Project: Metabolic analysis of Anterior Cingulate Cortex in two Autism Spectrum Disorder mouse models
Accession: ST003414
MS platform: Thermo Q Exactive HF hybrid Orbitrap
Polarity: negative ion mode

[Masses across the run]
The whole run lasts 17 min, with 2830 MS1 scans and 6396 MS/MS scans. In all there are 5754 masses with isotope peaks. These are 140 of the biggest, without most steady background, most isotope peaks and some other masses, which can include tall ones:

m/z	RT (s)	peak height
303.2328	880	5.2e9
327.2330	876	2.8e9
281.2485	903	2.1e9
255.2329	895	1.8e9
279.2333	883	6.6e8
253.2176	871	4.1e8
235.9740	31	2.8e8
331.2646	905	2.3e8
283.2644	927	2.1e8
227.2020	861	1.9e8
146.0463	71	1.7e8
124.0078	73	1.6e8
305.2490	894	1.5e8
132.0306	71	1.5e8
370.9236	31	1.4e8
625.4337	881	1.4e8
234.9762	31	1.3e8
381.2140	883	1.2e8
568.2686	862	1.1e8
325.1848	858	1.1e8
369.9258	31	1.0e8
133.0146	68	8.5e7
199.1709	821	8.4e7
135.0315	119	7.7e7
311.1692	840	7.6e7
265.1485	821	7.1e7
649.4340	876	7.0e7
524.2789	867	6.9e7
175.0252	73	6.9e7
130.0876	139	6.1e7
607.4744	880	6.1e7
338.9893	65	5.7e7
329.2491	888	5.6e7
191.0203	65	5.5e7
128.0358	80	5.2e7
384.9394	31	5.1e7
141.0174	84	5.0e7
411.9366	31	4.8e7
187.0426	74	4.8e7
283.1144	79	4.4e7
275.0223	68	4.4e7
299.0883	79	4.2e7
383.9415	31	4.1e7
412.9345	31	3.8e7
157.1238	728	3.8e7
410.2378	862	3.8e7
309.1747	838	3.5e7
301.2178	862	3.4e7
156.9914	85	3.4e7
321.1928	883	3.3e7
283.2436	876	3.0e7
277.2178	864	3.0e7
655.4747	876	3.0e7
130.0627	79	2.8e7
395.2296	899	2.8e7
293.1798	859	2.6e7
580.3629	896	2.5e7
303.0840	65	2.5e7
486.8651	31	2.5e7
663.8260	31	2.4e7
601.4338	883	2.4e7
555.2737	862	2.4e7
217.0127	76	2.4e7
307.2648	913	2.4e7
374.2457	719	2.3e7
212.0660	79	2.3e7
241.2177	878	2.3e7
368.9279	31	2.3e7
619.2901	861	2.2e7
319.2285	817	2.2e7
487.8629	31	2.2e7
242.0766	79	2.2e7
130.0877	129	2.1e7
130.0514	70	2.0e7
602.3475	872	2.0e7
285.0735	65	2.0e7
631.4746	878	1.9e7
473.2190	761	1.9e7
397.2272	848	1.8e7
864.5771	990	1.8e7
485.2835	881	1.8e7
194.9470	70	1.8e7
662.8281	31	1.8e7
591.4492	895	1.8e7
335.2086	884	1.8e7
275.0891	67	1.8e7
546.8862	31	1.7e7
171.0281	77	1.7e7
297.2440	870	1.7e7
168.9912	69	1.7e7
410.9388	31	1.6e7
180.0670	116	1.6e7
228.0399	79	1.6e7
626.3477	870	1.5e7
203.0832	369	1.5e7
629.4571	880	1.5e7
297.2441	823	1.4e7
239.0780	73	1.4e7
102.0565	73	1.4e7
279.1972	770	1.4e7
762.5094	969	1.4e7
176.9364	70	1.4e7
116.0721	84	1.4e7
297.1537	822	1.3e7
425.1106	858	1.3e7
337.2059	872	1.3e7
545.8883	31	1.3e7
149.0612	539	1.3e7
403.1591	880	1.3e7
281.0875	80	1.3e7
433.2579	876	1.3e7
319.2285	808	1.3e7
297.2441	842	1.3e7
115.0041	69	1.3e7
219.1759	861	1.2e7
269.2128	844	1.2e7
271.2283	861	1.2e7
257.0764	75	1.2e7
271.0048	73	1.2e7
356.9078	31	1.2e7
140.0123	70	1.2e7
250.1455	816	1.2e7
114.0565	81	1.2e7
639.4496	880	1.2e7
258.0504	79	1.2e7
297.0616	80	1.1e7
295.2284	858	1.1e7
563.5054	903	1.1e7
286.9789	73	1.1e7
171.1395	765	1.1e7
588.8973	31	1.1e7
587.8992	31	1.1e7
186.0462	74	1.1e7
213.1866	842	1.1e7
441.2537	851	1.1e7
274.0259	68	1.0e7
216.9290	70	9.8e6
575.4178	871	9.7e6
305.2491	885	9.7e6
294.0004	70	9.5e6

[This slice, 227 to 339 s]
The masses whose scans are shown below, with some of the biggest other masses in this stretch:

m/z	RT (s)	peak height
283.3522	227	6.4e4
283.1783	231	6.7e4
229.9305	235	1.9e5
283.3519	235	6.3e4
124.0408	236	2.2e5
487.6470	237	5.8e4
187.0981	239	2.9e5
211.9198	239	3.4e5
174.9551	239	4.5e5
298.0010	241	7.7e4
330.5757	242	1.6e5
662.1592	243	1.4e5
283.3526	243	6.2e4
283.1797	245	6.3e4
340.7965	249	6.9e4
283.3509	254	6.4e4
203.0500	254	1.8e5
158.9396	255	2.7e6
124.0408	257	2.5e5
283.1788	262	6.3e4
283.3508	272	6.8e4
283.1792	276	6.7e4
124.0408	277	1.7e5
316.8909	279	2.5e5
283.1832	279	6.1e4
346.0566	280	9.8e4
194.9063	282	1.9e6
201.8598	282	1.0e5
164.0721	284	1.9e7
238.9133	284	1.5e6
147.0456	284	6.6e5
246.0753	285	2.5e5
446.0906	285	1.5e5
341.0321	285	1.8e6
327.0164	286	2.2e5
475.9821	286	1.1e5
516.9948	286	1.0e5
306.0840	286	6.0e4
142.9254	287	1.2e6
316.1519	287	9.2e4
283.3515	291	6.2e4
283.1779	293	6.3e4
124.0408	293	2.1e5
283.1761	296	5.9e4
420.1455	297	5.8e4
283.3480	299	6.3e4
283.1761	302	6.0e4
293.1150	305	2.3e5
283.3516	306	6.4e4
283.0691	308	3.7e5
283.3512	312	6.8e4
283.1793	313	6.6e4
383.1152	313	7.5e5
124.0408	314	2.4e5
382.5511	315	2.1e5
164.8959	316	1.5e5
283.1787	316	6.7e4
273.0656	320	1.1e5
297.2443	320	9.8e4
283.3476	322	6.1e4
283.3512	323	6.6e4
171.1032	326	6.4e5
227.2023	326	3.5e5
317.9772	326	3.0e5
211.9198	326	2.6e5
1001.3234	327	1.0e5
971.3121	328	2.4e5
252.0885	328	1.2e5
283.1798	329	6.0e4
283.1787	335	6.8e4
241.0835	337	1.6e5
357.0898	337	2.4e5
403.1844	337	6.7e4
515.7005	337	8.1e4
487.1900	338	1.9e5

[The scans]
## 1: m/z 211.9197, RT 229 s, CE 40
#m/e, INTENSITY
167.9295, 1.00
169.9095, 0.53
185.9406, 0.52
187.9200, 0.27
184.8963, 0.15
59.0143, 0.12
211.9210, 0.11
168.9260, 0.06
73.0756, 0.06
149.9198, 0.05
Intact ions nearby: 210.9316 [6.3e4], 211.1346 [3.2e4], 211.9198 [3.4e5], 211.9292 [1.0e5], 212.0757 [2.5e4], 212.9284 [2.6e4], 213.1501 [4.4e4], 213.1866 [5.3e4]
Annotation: Reads as inorganic or metal-containing ion.

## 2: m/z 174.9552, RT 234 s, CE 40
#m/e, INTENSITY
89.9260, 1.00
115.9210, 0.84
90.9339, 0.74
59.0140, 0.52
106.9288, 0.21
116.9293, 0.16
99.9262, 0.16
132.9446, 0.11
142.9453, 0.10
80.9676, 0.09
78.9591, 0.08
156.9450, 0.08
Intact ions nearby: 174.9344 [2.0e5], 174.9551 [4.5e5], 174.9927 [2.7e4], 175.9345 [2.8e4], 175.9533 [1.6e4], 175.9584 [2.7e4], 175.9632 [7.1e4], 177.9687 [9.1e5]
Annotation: Reads as inorganic or metal-containing ion.

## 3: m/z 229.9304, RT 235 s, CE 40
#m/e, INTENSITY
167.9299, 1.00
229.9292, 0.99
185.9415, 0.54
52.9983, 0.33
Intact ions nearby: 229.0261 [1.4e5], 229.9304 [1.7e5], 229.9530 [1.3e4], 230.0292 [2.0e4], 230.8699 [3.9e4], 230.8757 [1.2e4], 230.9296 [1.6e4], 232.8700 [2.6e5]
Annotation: Reads as inorganic or metal-containing ion. A better scan would help confirm this.

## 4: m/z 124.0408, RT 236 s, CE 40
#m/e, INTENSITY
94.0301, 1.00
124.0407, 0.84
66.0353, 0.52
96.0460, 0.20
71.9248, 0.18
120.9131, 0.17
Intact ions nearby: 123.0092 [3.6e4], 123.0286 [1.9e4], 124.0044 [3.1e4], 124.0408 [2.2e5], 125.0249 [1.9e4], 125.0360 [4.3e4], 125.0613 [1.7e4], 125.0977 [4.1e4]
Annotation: The ion is C6H6NO2-.
Peak assignments:
  66.0353 = C4H4N-
  94.0301 = C5H4NO-
  96.0460 = C5H6NO-
  124.0407 = C6H6NO2- precursor

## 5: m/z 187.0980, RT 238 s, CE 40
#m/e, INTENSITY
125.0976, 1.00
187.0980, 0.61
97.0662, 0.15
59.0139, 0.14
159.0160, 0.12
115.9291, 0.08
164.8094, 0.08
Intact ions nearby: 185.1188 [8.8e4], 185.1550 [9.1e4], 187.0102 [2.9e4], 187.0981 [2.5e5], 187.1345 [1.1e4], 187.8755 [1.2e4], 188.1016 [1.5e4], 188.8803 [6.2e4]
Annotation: The ion is C9H15O4-.
Peak assignments:
  59.0139 = C2H3O2-
  97.0662 = C6H9O-
  125.0976 = C8H13O-
  187.0980 = C9H15O4- precursor

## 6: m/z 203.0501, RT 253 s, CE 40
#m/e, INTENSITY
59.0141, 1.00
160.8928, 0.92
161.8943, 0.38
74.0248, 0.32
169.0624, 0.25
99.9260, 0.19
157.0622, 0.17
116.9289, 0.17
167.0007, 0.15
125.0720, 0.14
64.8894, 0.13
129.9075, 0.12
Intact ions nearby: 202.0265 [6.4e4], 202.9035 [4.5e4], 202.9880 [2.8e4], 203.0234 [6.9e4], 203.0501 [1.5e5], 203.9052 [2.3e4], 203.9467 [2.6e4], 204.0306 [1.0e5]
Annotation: No confident match or formula. The spectrum may be mixed.

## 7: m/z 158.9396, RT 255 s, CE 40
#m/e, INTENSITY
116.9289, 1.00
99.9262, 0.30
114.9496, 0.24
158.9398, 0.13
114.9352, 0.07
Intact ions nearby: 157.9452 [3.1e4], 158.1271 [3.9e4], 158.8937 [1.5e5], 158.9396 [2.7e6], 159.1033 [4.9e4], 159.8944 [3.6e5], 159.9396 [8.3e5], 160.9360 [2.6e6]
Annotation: Reads as inorganic or metal-containing ion.

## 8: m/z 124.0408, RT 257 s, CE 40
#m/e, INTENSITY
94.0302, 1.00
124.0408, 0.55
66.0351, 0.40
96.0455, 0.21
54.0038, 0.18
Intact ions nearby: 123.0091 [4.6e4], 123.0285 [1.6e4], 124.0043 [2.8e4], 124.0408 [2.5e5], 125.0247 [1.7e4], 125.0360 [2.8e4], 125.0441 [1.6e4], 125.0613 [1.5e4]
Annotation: The ion is C6H6NO2-.
Peak assignments:
  66.0351 = C4H4N-
  94.0302 = C5H4NO-
  96.0455 = C5H6NO-
  124.0408 = C6H6NO2- precursor

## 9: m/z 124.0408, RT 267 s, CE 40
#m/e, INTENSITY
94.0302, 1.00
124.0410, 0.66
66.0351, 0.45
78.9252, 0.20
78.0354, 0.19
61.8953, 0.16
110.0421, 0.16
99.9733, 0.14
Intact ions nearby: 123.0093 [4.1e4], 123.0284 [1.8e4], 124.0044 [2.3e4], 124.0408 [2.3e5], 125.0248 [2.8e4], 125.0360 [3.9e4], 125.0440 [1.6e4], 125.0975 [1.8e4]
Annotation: The ion is C6H6NO2-.
Peak assignments:
  66.0351 = C4H4N-
  78.0354 = C5H4N-
  94.0302 = C5H4NO-
  124.0410 = C6H6NO2- precursor

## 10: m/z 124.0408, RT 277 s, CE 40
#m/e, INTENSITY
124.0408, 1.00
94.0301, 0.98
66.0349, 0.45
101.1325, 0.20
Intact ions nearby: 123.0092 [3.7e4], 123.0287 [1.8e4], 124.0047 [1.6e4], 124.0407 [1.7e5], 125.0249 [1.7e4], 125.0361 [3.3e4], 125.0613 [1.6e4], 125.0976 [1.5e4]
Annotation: The ion is C6H6NO2-. Class: Organooxygen compounds.
Peak assignments:
  66.0349 = C4H4N-
  94.0301 = C5H4NO-
  124.0408 = C6H6NO2- precursor

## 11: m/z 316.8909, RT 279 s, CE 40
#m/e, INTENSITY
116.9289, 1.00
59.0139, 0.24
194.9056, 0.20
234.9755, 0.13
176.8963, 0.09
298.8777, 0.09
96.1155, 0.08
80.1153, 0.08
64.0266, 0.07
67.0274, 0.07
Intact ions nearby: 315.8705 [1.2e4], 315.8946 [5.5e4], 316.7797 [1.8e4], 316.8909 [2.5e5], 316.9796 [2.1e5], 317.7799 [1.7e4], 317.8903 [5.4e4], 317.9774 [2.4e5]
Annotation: Reads as inorganic or metal-containing ion.

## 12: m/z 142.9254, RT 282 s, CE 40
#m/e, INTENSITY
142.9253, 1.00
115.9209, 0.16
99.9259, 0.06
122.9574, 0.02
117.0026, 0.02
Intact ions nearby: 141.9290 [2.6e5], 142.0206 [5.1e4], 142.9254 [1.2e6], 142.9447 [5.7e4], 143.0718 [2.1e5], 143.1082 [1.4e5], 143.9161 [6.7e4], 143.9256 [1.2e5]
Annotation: Ion formula probably C3BrN2-. A better scan would help confirm this.

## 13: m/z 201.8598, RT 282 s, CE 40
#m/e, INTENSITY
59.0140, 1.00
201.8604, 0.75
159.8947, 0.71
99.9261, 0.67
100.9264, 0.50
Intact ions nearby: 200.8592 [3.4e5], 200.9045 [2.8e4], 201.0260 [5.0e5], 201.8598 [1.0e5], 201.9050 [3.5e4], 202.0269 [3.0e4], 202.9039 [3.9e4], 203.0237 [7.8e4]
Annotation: Reads as inorganic or metal-containing ion.

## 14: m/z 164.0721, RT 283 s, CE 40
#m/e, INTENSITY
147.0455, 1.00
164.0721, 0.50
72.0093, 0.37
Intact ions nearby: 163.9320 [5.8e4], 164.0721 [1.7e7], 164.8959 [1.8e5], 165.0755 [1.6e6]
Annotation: The ion is C9H10NO2-.
Peak assignments:
  72.0093 = C2H2NO2-
  147.0455 = C9H7O2-
  164.0721 = C9H10NO2- precursor

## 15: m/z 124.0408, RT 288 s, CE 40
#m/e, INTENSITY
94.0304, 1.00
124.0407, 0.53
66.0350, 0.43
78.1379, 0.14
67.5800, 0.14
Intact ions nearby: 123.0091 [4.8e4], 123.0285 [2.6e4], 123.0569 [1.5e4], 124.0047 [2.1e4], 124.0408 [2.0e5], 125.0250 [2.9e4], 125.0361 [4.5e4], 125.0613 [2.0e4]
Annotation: The ion is C6H6NO2-.
Peak assignments:
  66.0350 = C4H4N-
  94.0304 = C5H4NO-
  124.0407 = C6H6NO2- precursor

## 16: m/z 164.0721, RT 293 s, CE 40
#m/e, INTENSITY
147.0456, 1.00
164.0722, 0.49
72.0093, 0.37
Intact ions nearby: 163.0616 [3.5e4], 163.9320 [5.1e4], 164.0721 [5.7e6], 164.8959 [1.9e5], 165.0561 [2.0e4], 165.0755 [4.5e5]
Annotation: Best structure, with high confidence: Phenylalanine, NC(Cc1ccccc1)C(=O)O (C9H11NO2, [M-H]-).
Candidates for C9H11NO2 [M-H]-, with the chance of each:
  Phenylalanine, NC(Cc1ccccc1)C(=O)O, p=97%
  not listed, p=3%
Peak assignments:
  72.0093 = C2H2NO2-
  147.0456 = C9H7O2-
  164.0722 = C9H10NO2- precursor

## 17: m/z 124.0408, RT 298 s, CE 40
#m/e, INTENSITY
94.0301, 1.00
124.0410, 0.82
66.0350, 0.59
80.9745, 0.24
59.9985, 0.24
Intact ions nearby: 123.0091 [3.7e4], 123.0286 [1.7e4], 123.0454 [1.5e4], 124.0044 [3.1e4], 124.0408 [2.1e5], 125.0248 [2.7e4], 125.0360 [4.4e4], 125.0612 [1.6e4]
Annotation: The ion is C6H6NO2-.
Peak assignments:
  66.0350 = C4H4N-
  94.0301 = C5H4NO-
  124.0410 = C6H6NO2- precursor

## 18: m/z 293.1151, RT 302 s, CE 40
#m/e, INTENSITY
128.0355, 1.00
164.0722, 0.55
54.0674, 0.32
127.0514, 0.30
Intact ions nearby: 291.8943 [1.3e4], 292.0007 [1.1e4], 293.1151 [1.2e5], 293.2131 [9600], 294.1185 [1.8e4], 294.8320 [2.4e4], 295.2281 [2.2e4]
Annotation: The ion is C14H17N2O5-.
Peak assignments:
  127.0514 = C5H7N2O2-
  128.0355 = C5H6NO3-
  164.0722 = C9H10NO2-

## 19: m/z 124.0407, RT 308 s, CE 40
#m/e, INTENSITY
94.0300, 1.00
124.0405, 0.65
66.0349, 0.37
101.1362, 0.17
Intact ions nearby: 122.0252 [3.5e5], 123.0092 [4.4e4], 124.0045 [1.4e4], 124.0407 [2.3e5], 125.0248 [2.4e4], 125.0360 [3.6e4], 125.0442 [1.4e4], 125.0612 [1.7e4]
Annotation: The ion is C6H6NO2-. Class: Organooxygen compounds.
Peak assignments:
  66.0349 = C4H4N-
  94.0300 = C5H4NO-
  124.0405 = C6H6NO2- precursor

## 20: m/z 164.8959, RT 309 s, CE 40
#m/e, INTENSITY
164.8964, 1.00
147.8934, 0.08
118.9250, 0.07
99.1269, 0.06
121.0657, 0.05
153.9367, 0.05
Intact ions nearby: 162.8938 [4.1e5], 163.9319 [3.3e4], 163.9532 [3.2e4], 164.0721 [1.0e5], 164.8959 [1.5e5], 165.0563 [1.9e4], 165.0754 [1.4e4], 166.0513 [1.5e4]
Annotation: Reads as inorganic or metal-containing ion.

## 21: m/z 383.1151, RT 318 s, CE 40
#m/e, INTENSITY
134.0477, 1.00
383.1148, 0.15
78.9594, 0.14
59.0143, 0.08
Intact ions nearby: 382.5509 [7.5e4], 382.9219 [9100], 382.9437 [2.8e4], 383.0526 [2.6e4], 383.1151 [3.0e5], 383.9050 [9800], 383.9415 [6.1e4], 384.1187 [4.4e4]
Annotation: [M-H]- of C14H20N6O5S, probably S-adenosylhomocysteine, Nc1ncnc2c1ncn2C1OC(CSCCC(N)C(=O)O)C(O)C1O. Class: 5'-deoxyribonucleosides.
Candidates for C14H20N6O5S [M-H]-, with the chance of each:
  S-adenosylhomocysteine, Nc1ncnc2c1ncn2C1OC(CSCCC(N)C(=O)O)C(O)C1O, p=78%
  not listed, p=22%
Peak assignments:
  59.0143 = C2H3O2- acetate or sugar cross-ring ion
  134.0477 = C5H4N5- deprotonated adenine
  383.1148 = C14H19N6O5S- precursor

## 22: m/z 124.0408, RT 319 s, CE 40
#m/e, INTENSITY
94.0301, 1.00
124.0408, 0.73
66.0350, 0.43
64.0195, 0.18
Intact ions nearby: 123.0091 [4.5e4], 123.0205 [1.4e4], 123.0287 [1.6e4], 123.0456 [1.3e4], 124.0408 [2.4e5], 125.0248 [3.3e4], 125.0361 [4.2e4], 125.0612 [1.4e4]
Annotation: The ion is C6H6NO2-.
Peak assignments:
  64.0195 = C4H2N-
  66.0350 = C4H4N-
  94.0301 = C5H4NO-
  124.0408 = C6H6NO2- precursor

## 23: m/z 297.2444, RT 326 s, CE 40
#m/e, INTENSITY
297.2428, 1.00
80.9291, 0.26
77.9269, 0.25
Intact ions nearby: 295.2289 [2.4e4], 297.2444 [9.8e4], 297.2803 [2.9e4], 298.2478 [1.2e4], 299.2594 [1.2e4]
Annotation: Ion formula probably C18H33O3-. A better scan would help confirm this.

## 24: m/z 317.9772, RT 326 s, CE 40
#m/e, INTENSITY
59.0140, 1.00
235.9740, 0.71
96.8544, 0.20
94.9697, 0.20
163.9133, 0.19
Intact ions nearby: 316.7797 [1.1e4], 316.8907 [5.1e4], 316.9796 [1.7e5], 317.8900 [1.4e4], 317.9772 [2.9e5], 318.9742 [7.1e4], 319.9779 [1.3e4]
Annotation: Probably not a sample metabolite as such: salt cluster ion, C6H11NO8PNaK-. A better scan would help confirm this.

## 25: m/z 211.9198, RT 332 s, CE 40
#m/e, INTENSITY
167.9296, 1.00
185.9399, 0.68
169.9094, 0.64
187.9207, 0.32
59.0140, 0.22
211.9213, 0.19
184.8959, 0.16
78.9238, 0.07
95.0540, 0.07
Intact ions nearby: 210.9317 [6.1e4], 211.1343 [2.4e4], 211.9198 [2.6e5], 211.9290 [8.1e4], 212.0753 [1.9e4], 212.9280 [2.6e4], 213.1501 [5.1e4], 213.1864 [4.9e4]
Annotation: Reads as inorganic or metal-containing ion.

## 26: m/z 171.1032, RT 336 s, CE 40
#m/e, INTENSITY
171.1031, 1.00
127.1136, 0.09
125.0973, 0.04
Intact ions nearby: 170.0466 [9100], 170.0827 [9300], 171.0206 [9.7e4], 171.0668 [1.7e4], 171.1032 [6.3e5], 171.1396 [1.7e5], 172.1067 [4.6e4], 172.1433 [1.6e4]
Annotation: The ion is C9H15O3-.
Peak assignments:
  125.0973 = C8H13O-
  127.1136 = C8H15O-
  171.1031 = C9H15O3- precursor

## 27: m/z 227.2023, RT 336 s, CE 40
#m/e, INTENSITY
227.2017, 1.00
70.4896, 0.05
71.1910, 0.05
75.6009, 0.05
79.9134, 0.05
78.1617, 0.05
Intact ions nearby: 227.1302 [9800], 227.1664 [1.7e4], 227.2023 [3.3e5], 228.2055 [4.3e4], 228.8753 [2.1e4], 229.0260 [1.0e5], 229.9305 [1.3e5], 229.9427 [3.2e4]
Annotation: Ion formula probably C14H27O2-. A better scan would help confirm this.

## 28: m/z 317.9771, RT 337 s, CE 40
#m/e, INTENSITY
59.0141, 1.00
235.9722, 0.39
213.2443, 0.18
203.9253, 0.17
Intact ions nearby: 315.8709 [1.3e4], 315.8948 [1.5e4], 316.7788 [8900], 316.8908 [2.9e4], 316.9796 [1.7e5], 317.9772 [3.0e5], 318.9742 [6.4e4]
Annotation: Probably not a sample metabolite as such: salt cluster ion, C6H11NO8PNaK-. A better scan would help confirm this.

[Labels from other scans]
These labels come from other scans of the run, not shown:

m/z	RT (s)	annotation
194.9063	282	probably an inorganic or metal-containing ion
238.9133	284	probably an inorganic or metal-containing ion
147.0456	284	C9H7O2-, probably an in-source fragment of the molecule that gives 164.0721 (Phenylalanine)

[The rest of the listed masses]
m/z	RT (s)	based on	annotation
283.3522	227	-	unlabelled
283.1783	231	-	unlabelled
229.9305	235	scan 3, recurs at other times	probably an inorganic or metal-containing ion (perhaps background, or a peak's tail)
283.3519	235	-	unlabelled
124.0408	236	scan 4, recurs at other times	C6H6NO2- (perhaps background, or a peak's tail)
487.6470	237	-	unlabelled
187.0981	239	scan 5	C9H15O4-
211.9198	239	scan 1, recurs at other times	probably an inorganic or metal-containing ion (perhaps background, or a peak's tail)
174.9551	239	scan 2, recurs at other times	probably an inorganic or metal-containing ion (perhaps background, or a peak's tail)
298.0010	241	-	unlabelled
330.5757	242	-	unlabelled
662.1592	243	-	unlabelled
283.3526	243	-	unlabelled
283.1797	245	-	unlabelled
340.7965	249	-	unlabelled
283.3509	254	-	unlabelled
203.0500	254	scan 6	unlabelled
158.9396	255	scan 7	probably an inorganic or metal-containing ion
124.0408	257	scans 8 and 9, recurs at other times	C6H6NO2- (perhaps background, or a peak's tail)
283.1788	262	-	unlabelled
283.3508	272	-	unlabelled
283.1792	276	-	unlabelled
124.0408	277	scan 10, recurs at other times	C6H6NO2- (perhaps background, or a peak's tail)
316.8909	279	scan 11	probably an inorganic or metal-containing ion
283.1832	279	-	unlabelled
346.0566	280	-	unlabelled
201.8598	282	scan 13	probably an inorganic or metal-containing ion
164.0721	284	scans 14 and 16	Phenylalanine, C9H11NO2 [M-H]-
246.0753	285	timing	probably [M-H+CH3COONa]- of the molecule that gives 164.0721 (Phenylalanine)
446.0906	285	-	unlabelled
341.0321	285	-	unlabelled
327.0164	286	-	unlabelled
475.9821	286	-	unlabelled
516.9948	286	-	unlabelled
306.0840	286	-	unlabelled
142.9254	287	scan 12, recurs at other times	tentatively C3BrN2- (perhaps background, or a peak's tail)
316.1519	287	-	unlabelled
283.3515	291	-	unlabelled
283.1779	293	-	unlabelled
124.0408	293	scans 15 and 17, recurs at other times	C6H6NO2- (perhaps background, or a peak's tail)
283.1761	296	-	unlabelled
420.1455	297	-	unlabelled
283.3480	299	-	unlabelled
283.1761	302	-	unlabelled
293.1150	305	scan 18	C14H17N2O5-
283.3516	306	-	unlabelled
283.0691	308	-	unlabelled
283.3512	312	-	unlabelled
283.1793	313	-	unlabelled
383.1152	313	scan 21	likely S-adenosylhomocysteine, C14H20N6O5S [M-H]-
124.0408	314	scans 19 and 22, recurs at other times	C6H6NO2- (perhaps background, or a peak's tail)
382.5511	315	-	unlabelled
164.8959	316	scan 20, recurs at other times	probably an inorganic or metal-containing ion (perhaps background, or a peak's tail)
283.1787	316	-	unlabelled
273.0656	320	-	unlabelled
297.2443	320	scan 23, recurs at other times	tentatively C18H33O3- (perhaps background, or a peak's tail)
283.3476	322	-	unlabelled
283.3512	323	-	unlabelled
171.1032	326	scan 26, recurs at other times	C9H15O3- (perhaps background, or a peak's tail)
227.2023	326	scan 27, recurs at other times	tentatively C14H27O2- (perhaps background, or a peak's tail)
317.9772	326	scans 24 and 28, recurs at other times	probably a salt cluster ion (perhaps background, or a peak's tail)
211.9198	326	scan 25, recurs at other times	probably an inorganic or metal-containing ion (perhaps background, or a peak's tail)
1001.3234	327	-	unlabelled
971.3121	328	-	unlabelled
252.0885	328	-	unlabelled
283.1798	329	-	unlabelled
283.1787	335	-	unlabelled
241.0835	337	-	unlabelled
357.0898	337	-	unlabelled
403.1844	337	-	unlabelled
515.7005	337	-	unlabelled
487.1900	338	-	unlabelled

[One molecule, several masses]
- At 284 s, 3 masses probably come from one molecule, Phenylalanine (C9H11NO2): 164.0721 [M-H]-, 246.0753 [M-H+CH3COONa]- and 147.0456 fragment.